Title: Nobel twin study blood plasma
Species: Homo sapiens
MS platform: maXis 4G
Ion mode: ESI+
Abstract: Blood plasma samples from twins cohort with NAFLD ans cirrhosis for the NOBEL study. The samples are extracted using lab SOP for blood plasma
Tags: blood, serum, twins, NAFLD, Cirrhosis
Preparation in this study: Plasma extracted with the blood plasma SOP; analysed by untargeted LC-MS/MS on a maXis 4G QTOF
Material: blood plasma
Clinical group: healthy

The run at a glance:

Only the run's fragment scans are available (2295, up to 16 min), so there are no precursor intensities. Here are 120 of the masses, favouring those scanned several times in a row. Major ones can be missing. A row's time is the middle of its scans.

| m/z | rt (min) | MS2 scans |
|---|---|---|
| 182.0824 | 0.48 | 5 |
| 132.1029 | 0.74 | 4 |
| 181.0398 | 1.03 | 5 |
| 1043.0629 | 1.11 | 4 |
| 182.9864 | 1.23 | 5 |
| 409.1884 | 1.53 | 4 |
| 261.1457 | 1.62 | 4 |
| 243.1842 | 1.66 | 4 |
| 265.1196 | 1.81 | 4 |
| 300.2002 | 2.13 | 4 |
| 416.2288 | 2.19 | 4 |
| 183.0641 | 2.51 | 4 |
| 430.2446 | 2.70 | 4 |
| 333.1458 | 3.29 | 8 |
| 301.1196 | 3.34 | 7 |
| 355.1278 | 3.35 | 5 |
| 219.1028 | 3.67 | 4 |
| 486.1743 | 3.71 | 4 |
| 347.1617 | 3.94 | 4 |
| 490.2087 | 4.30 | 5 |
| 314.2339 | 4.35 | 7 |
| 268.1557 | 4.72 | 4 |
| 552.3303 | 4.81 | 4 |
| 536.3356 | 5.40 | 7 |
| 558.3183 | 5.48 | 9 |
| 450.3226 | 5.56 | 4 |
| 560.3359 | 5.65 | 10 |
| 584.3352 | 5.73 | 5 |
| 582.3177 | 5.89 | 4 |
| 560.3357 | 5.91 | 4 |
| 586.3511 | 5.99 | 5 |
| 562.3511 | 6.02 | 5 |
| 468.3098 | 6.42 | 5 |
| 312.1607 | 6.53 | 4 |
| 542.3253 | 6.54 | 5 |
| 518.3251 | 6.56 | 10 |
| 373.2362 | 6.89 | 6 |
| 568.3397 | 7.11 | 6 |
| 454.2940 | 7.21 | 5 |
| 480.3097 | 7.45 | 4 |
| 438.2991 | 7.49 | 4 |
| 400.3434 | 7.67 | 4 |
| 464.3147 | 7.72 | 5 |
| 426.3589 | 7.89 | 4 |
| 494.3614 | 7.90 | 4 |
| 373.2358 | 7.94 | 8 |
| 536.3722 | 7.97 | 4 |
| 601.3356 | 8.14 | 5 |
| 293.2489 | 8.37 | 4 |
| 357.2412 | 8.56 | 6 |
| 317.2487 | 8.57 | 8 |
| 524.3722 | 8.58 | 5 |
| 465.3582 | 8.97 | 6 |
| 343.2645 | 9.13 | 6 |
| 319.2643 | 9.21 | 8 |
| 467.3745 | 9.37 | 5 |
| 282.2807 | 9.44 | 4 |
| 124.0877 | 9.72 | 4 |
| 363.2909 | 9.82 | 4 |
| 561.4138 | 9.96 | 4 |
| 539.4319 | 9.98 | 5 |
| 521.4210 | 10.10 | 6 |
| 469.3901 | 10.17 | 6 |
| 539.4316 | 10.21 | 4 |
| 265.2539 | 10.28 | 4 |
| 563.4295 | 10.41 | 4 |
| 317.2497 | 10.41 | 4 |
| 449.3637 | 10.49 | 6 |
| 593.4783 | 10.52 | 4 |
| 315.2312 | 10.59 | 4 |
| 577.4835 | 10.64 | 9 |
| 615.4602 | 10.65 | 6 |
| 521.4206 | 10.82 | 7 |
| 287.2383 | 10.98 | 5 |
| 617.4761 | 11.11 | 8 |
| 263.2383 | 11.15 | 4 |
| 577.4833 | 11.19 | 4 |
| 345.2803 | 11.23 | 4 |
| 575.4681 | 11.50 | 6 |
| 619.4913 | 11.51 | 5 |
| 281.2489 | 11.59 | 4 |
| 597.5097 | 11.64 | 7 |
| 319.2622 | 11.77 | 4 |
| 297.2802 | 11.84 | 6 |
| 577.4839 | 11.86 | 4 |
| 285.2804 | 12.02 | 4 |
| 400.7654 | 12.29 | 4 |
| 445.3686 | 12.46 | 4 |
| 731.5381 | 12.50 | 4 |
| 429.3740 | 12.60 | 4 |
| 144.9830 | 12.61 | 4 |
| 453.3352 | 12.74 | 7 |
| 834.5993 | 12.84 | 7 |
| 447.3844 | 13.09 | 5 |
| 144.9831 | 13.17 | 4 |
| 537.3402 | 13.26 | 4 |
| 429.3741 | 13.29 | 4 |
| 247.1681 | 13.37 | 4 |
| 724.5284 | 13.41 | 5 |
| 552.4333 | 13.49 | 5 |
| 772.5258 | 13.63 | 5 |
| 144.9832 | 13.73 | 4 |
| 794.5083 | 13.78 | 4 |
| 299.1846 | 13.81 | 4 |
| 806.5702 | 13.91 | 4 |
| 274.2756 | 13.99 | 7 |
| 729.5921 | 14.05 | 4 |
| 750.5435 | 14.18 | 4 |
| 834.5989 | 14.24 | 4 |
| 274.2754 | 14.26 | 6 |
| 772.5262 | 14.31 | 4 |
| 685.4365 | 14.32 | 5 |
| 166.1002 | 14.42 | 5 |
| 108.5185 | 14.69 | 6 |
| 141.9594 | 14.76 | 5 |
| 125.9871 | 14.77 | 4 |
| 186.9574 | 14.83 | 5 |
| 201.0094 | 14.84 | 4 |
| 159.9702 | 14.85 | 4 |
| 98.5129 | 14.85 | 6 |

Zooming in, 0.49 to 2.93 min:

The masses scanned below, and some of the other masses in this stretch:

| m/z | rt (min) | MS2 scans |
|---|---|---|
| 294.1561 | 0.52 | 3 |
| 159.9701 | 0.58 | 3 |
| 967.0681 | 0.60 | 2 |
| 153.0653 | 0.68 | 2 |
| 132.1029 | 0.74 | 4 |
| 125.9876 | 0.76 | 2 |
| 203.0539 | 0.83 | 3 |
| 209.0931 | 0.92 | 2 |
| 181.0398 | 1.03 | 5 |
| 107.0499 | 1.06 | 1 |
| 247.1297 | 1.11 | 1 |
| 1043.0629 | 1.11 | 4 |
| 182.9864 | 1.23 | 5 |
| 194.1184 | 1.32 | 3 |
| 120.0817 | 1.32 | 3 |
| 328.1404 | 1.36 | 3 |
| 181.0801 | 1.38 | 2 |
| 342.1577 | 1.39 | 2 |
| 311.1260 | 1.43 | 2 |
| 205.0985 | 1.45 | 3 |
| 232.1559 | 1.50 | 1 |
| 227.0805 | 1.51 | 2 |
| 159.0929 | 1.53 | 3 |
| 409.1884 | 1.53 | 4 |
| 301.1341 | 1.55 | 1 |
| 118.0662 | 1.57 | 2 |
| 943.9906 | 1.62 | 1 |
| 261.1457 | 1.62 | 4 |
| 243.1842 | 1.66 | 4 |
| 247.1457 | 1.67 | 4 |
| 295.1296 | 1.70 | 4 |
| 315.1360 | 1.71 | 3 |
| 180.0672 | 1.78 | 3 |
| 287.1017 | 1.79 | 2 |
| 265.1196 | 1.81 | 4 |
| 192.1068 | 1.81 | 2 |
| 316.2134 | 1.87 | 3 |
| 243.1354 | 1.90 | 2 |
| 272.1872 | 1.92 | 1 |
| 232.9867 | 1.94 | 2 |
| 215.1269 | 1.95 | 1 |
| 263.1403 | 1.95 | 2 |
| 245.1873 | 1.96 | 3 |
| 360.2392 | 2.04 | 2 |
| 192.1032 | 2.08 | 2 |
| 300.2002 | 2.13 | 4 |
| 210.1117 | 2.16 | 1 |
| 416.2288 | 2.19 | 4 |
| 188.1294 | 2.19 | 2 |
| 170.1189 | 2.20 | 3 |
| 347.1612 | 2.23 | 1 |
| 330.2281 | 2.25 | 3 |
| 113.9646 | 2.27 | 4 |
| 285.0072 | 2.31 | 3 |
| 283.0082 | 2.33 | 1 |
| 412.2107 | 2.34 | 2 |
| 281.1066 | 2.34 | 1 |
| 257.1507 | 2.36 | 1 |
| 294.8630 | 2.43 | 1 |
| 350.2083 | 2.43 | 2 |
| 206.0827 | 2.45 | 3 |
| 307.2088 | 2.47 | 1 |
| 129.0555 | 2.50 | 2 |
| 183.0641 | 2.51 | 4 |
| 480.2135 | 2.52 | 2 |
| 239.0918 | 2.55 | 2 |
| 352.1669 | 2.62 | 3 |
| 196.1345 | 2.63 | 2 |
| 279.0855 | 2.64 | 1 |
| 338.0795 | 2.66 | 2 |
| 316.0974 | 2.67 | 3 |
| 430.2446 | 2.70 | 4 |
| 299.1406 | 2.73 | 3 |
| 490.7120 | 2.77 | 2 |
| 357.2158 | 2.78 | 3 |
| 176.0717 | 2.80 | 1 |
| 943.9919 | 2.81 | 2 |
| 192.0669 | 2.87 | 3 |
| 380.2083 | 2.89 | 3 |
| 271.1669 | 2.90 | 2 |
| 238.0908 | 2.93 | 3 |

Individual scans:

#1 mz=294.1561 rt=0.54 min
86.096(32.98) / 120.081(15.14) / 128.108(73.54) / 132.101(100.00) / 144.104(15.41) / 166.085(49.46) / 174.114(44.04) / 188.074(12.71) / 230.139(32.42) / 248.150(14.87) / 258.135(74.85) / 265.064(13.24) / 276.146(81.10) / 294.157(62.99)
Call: Ion C12H24NO7+, likely [M+H]+ of C12H23NO7; structure open. Confidence 0.98.
Ranked candidates for C12H23NO7 [M+H]+:
CC(C)CC(NC1OC(CO)C(O)C(O)C1O)C(=O)O (9%)
CC(C)CC(NC(C=O)C(O)C(O)C(O)CO)C(=O)O (4%)
other (87%)
Peak formulas, by exact mass:
86.096: C5H12N+
120.081: C8H10N+
128.108: C7H14NO+
132.101: C6H14NO2+
144.104: C7H14NO2+
174.114: C8H16NO3+
230.139: C11H20NO4+
248.150: C11H22NO5+
258.135: C12H20NO5+
276.146: C12H22NO6+
294.157: C12H24NO7+ precursor

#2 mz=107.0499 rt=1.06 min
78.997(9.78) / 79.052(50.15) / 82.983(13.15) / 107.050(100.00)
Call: Best ion formula, uncertain: C7H7O+.

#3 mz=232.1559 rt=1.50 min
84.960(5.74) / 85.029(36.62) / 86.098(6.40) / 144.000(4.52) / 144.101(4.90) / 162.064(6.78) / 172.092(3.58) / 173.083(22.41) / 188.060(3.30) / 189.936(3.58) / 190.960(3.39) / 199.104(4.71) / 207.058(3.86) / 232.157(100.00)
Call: Fragments are those of a acylcarnitine. Mass fits CAR 4:0, C11H21NO4, as [M+H]+.
Peak formulas, by exact mass:
85.029: C4H5O2+
86.098: C5H12N+
173.083: C8H13O4+
232.157: C11H22NO4+ precursor

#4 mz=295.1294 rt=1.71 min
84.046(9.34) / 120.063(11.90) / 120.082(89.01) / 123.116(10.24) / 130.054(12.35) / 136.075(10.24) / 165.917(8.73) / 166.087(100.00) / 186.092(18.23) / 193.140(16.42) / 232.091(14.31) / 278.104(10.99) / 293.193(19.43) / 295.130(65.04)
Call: C14H18N2O5, [M+H]+: Glutamylphenylalanine or an isomer (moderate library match). NC(CCC(=O)NC(Cc1ccccc1)C(=O)O)C(=O)O.
Peak formulas, by exact mass:
84.046: C4H6NO+
120.082: C8H10N+
166.087: C9H12NO2+
186.092: C12H12NO+
278.104: C14H16NO5+
295.130: C14H19N2O5+ precursor

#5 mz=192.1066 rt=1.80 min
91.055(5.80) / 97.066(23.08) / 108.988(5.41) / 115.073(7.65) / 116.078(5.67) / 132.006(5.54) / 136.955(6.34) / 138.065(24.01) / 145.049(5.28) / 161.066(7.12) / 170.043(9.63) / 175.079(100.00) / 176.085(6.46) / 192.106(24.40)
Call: The ion is C8H18NO2S+. This scan alone may not settle the call. Confidence 0.96.
Peak formulas, by exact mass:
91.055: C7H7+
97.066: C6H9O+
175.079: C8H15O2S+
192.106: C8H18NO2S+ precursor

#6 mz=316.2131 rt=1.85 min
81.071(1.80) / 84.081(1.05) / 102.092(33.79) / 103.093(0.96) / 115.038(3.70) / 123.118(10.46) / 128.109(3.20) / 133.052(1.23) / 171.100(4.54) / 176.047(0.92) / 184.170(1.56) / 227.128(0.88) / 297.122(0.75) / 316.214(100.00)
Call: Ion C16H30NO5+, likely [M+H]+ of C16H29NO5; structure open. Confidence 0.90.
Ranked candidates for C16H29NO5 [M+H]+:
COC(=O)CCC(=O)OCCN1C(C)(C)CC(O)CC1(C)C (6%)
CC1(C)CC(OC(=O)CCCC(=O)O)CC(C)(C)N1CCO (in silico) (3%)
COC(=O)CCC(=O)OC1CC(C)(C)N(CCO)C(C)(C)C1 (in silico) (3%)
other (88%)
Peak formulas, by exact mass:
81.071: C6H9+
102.092: C5H12NO+
123.118: C9H15+
128.109: C7H14NO+
184.170: C11H22NO+
316.214: C16H30NO5+ precursor

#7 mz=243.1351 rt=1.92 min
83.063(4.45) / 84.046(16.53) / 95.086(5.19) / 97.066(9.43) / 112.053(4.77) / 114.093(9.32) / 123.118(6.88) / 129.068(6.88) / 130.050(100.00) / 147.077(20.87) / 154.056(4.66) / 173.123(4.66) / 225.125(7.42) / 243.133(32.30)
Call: Ion C11H19N2O4+, likely [M+H]+ of C11H18N2O4; structure open. Confidence 0.91.
Peak formulas, by exact mass:
84.046: C4H6NO+
95.086: C7H11+
97.066: C6H9O+
114.093: C6H12NO+
123.118: C9H15+
129.068: C5H9N2O2+
130.050: C5H8NO3+
147.077: C5H11N2O3+
225.125: C11H17N2O3+
243.133: C11H19N2O4+ precursor

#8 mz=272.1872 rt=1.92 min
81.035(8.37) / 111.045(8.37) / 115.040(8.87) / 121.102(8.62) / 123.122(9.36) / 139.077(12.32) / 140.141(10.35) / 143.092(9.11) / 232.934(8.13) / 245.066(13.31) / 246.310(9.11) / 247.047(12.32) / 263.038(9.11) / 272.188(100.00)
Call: Best ion formula, uncertain: C14H26NO4+. This scan alone may not settle the call.

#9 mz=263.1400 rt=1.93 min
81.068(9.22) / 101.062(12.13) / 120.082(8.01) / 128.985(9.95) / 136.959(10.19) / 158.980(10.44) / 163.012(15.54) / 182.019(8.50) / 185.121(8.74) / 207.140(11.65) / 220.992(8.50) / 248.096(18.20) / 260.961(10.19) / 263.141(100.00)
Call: Best ion formula, uncertain: C14H19N2O3+. This scan alone may not settle the call.

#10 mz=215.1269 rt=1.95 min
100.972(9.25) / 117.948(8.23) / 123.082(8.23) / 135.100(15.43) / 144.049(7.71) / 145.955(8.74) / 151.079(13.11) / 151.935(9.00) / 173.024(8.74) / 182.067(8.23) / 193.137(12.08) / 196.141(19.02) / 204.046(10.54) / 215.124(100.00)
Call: No confident formula. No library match.

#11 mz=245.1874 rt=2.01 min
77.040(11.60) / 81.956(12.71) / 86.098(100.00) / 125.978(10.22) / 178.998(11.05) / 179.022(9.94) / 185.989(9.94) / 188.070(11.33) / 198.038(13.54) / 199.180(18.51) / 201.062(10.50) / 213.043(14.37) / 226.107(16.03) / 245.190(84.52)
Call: Tentatively Leucylleucine, CC(C)CC(N)C(=O)NC(CC(C)C)C(=O)O or a related isomer (C12H24N2O3, [M+H]+). This scan alone may not settle the call. Confidence 0.52.
Ranked candidates for C12H24N2O3 [M+H]+:
Leucylleucine, CC(C)CC(N)C(=O)NC(CC(C)C)C(=O)O (23%)
H-Leu-Ile-OH, CCC(C)C(NC(=O)C(N)CC(C)C)C(=O)O (4%)
H-Ile-Leu-OH, CCC(C)C(N)C(=O)NC(CC(C)C)C(=O)O (3%)
other (70%)
Peak formulas, by exact mass:
77.040: C6H5+
86.098: C5H12N+
199.180: C11H23N2O+
245.190: C12H25N2O3+ precursor

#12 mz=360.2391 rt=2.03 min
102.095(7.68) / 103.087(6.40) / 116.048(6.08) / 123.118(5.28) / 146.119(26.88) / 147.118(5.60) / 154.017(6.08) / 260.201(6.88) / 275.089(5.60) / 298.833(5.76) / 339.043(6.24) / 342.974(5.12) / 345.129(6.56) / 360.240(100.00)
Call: By mass alone: 147.118 C11H15+, 123.118 C9H15+, 103.087 C4H11N2O+. Tentative formulas, best first: C18H34NO6+, score 0.09. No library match.

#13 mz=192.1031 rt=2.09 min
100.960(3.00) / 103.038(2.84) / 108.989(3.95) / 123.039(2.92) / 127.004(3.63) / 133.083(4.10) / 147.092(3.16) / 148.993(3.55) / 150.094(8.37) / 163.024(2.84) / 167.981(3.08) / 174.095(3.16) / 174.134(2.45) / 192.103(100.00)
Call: The ion is C11H14NO2+. This scan alone may not settle the call.

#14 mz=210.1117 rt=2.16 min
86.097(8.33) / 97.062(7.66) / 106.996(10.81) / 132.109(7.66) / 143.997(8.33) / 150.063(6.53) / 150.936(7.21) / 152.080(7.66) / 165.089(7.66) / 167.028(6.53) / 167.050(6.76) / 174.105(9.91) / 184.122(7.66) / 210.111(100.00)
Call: Best ion formula, uncertain: C9H17NNaO3+. This scan alone may not settle the call.

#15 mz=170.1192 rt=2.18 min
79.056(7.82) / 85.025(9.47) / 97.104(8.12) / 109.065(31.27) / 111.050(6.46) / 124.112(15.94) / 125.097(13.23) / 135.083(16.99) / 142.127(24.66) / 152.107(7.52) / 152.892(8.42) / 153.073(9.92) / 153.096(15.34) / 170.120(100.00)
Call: Best ion formula, uncertain: C9H16NO2+.

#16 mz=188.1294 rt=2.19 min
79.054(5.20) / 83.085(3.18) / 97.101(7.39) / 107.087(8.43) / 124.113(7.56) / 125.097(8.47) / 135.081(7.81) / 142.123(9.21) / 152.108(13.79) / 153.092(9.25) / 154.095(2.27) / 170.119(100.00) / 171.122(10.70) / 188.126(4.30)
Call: Ion C9H18NO3+, likely [M+H]+ of C9H17NO3; structure open. Confidence 0.95. Likely class: Fatty Acyls.
Ranked candidates for C9H17NO3 [M+H]+:
9-amino-9-oxononanoic acid, NC(=O)CCCCCCCC(=O)O (24%)
3-(2-amino-2-oxoethyl)-5-methylhexanoic acid, CC(C)CC(CC(N)=O)CC(=O)O (5%)
other (71%)
Peak formulas, by exact mass:
79.054: C6H7+
97.101: C7H13+
107.087: C8H11+
124.113: C8H14N+
125.097: C8H13O+
135.081: C9H11O+
142.123: C8H16NO+
152.108: C9H14NO+
153.092: C9H13O2+
170.119: C9H16NO2+

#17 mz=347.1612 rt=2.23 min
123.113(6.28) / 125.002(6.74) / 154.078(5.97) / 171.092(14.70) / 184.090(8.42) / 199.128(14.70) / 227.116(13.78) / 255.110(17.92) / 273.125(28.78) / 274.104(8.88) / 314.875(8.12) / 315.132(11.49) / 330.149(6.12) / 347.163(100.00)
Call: Best ion formula, uncertain: C18H23N2O5+. This scan alone may not settle the call.

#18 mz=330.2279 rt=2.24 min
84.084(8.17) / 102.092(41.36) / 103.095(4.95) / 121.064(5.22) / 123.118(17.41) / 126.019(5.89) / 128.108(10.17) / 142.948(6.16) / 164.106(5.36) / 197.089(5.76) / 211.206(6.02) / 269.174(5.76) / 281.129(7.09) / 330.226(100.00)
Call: Ion C17H32NO5+, likely [M+H]+ of C17H31NO5; structure open. This scan alone may not settle the call. Confidence 0.84.
Ranked candidates for C17H31NO5 [M+H]+:
CCOC(=O)CCC(=O)OC1CC(C)(C)N(CCO)C(C)(C)C1 (in silico) (16%)
CCOC(=O)CCC(=O)OC(C)N1C(C)(C)CC(O)CC1(C)C (3%)
other (81%)
Peak formulas, by exact mass:
102.092: C5H12NO+
123.118: C9H15+
126.019: C5H4NO3+
128.108: C7H14NO+
211.206: C14H27O+
269.174: C15H25O4+
330.226: C17H32NO5+ precursor

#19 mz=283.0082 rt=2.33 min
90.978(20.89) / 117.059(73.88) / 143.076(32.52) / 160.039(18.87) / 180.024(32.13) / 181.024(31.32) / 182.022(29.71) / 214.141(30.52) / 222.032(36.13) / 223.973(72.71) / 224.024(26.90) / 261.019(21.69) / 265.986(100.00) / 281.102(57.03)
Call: The ion is C11H12BrN2O2+. This scan alone may not settle the call. Some main peaks are unassigned, so the spectrum may be mixed.

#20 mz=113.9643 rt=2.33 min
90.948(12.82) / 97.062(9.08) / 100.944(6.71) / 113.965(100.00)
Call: Reads as iron adduct ion (FeC2H4NO+). This scan alone may not settle the call. Confidence 0.93.

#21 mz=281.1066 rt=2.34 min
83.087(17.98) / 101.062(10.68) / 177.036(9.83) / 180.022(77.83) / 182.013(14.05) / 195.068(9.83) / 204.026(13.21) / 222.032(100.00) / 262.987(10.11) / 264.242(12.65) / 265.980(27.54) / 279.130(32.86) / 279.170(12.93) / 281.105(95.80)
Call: Mass differences fit C3H9N to 222.032. By mass alone: 83.087 C6H11+. No confident formula. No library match.

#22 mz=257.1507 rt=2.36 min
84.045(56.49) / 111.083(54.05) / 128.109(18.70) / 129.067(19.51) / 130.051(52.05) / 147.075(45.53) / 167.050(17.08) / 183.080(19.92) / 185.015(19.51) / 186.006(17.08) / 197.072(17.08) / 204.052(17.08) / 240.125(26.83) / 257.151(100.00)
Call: Ion C12H21N2O4+, likely [M+H]+ of C12H20N2O4; structure open.

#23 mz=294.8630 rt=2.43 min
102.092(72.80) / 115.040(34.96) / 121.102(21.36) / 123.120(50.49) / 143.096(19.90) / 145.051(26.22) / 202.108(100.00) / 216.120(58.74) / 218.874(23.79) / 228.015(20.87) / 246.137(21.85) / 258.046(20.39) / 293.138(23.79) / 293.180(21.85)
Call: No confident formula. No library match.

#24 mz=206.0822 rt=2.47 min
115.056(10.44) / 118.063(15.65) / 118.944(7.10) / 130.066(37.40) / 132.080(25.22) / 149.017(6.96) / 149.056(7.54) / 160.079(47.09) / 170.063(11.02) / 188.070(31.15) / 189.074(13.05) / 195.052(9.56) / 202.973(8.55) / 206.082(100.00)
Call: The ion is C11H12NO3+.

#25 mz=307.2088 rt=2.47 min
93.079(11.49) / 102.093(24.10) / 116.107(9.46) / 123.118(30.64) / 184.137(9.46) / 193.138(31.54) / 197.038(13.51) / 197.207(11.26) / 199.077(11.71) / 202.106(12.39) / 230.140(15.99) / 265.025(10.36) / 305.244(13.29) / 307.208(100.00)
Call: By mass alone: 123.118 C9H15+. No confident formula. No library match.

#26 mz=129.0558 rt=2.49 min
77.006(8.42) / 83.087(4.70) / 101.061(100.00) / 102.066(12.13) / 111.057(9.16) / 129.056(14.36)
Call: The ion is C6H9O3+. This scan alone may not settle the call. Confidence 0.96.
Ranked candidates for C6H8O3 [M+H]+:
Furaneol, CC1=C(O)C(=O)C(C)O1 (7%)
2,5-dioxabicyclo[4.1.0]heptane-7-carbaldehyde, O=CC1C2OCCOC12 (3%)
other (90%)
Peak formulas, by exact mass:
101.061: C5H9O2+
129.056: C6H9O3+ precursor

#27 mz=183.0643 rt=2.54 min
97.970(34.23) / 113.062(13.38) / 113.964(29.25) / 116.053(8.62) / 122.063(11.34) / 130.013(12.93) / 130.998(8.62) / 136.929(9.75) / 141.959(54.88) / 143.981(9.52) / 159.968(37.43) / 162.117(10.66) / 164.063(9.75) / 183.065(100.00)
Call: Best ion formula, uncertain: C9H11O4+. This scan alone may not settle the call. Some main peaks are unassigned, so the spectrum may be mixed.

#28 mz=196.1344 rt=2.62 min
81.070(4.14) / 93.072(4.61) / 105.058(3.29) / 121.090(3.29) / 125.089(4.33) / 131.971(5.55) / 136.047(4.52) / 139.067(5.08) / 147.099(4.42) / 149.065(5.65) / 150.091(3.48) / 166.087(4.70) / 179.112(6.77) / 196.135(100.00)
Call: Best ion formula, uncertain: C11H18NO2+.

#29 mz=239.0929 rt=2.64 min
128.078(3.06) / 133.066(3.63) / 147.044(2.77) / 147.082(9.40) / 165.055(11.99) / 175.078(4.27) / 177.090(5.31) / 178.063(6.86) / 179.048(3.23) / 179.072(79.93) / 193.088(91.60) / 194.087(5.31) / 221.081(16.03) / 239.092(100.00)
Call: Ion C12H15O5+, likely [M+H]+ of C12H14O5; structure open. Confidence 0.78.
Ranked candidates for C12H14O5 [M+H]+:
3-carboxy-4-methyl-5-propylene-2-furanpropanoic acid, CC=Cc1oc(CCC(=O)O)c(C(=O)O)c1C (22%)
3,4-dimethyl-5-carboxyethyl-2-furanacrylic acid, Cc1c(C=CC(=O)O)oc(CCC(=O)O)c1C (5%)
other (73%)
Peak formulas, by exact mass:
147.082: C10H11O+
165.055: C9H9O3+
175.078: C11H11O2+
179.072: C10H11O3+
193.088: C11H13O3+
221.081: C12H13O4+
239.092: C12H15O5+ precursor

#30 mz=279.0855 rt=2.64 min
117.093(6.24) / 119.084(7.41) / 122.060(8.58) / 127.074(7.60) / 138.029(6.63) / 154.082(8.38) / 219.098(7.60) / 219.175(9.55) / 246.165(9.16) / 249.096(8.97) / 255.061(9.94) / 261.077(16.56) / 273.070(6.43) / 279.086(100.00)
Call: Best ion formula, uncertain: C12H16NaO6+. This scan alone may not settle the call.

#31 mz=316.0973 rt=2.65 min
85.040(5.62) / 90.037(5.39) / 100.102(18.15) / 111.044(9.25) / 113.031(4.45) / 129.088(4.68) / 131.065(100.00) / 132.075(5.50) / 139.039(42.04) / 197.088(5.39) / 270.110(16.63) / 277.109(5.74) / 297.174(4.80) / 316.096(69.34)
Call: By mass alone: 85.040 C3H5N2O+. Tentative formulas, best first: C12H18N3O5S+, score 0.12. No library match.

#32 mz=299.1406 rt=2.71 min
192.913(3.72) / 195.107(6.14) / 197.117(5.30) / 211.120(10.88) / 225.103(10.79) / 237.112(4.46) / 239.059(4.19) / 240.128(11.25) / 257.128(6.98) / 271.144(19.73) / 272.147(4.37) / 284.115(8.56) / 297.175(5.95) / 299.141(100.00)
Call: Best ion formula, uncertain: C17H19N2O3+.

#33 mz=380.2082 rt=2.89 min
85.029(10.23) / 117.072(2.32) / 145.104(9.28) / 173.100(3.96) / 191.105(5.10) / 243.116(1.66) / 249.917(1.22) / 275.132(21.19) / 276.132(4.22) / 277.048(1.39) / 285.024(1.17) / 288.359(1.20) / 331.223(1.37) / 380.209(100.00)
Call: The ion is C20H30NO6+. This scan alone may not settle the call. Confidence 0.92.
Peak formulas, by exact mass:
85.029: C4H5O2+
117.072: C9H9+
380.209: C20H30NO6+ precursor

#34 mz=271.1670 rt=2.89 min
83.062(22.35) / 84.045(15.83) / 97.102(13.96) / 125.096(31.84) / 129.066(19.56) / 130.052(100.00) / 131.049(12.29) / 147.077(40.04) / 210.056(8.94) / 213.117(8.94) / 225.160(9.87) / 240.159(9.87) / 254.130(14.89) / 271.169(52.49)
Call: Ion C13H23N2O4+, likely [M+H]+ of C13H22N2O4; structure open. Confidence 0.90.
Peak formulas, by exact mass:
84.045: C4H6NO+
97.102: C7H13+
125.096: C8H13O+
129.066: C5H9N2O2+
131.049: C9H7O+
147.077: C5H11N2O3+
225.160: C12H21N2O2+
271.169: C13H23N2O4+ precursor

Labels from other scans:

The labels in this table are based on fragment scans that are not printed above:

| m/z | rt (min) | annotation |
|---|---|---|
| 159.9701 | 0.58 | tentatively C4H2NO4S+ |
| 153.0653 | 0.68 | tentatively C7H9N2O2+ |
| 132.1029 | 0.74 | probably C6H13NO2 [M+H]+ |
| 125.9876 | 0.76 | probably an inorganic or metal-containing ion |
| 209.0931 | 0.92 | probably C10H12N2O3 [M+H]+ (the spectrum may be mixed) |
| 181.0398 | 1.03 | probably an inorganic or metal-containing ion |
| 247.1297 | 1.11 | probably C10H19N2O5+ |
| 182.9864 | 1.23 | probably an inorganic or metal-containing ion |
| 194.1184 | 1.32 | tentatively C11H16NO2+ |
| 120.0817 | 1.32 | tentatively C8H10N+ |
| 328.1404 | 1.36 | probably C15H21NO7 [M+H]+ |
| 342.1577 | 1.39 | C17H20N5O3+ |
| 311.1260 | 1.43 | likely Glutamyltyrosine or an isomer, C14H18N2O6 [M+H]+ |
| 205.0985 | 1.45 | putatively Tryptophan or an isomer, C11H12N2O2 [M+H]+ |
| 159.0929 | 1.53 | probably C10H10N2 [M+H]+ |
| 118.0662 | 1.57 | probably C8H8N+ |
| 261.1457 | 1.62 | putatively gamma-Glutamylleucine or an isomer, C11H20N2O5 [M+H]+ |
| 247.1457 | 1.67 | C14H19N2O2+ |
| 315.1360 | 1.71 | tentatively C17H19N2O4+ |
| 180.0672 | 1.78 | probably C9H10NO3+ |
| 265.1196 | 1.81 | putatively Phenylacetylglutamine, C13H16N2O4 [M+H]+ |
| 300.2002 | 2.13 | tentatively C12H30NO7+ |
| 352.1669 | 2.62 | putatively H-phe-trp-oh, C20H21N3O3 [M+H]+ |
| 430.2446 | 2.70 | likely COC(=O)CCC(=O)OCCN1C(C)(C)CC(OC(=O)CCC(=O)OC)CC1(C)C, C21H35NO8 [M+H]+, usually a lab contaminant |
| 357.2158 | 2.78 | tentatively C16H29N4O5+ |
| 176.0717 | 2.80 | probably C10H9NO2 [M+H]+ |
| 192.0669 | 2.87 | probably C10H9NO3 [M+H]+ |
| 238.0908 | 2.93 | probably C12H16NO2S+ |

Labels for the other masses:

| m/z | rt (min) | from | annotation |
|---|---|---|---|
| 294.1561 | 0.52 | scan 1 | probably C12H23NO7 [M+H]+ |
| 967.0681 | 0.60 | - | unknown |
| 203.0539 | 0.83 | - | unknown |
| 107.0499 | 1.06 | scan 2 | tentatively C7H7O+ |
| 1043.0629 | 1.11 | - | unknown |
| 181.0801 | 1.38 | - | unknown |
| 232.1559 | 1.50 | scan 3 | CAR 4:0, C11H21NO4 [M+H]+ |
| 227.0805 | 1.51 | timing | probably [M+Na]+ of the molecule that gives 205.0985 (putatively Tryptophan or an isomer) |
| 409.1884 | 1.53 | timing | probably [2M+H]+ of the molecule that gives 205.0985 (putatively Tryptophan or an isomer) |
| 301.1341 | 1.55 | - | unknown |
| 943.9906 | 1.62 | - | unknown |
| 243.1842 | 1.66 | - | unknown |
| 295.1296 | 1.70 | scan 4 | tentatively Glutamylphenylalanine or an isomer, C14H18N2O5 [M+H]+ |
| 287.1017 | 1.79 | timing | probably [M+Na]+ of the molecule that gives 265.1196 (putatively Phenylacetylglutamine) |
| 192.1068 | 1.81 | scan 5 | probably C8H18NO2S+ |
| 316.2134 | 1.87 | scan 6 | probably C16H29NO5 [M+H]+ |
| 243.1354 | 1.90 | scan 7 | probably C11H18N2O4 [M+H]+ |
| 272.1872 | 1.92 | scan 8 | tentatively C14H26NO4+ |
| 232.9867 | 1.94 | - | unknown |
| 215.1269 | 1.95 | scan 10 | unknown |
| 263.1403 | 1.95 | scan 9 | tentatively C14H19N2O3+ |
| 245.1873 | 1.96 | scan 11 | tentatively Leucylleucine or an isomer, C12H24N2O3 [M+H]+ |
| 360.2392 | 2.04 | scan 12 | unknown |
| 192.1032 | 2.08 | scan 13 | probably C11H14NO2+ |
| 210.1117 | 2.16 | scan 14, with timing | probably [M+Na]+ of the molecule that gives 188.1294 (C9H17NO3) |
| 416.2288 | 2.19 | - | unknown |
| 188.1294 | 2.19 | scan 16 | probably C9H17NO3 [M+H]+ |
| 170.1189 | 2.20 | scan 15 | tentatively C9H16NO2+ |
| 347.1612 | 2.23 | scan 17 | tentatively C18H23N2O5+ |
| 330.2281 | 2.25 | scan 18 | probably C17H31NO5 [M+H]+ |
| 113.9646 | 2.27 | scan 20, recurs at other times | probably an iron adduct ion (perhaps background, or a peak's tail) |
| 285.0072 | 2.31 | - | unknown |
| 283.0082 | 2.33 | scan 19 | probably C11H12BrN2O2+ (the spectrum may be mixed) |
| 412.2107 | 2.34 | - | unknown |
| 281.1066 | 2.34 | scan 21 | unknown |
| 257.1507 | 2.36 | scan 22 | probably C12H20N2O4 [M+H]+ |
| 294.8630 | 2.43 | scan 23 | unknown |
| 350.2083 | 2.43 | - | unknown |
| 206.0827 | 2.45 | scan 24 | probably C11H12NO3+ |
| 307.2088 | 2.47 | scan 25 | unknown |
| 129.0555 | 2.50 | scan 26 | probably C6H9O3+ |
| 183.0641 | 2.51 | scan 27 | tentatively C9H11O4+ (the spectrum may be mixed) |
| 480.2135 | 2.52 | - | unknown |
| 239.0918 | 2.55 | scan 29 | probably C12H14O5 [M+H]+ |
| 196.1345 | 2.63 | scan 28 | tentatively C11H18NO2+ |
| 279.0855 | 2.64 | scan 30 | tentatively C12H16NaO6+ |
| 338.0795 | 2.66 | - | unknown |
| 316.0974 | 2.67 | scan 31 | unknown |
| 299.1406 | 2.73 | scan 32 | tentatively C17H19N2O3+ |
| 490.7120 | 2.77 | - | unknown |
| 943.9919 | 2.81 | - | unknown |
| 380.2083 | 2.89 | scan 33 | probably C20H30NO6+ |
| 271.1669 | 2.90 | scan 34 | probably C13H22N2O4 [M+H]+ |

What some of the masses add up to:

- At 1.45 min, 3 masses probably come from one molecule, putatively Tryptophan or an isomer (C11H12N2O2): 205.0985 [M+H]+, 227.0805 [M+Na]+ and 409.1884 [2M+H]+.
- At 1.81 min, 2 masses probably come from one molecule, putatively Phenylacetylglutamine (C13H16N2O4): 265.1196 [M+H]+ and 287.1017 [M+Na]+.
- At 2.19 min, 2 masses probably come from one molecule, C9H17NO3: 188.1294 [M+H]+ and 210.1117 [M+Na]+.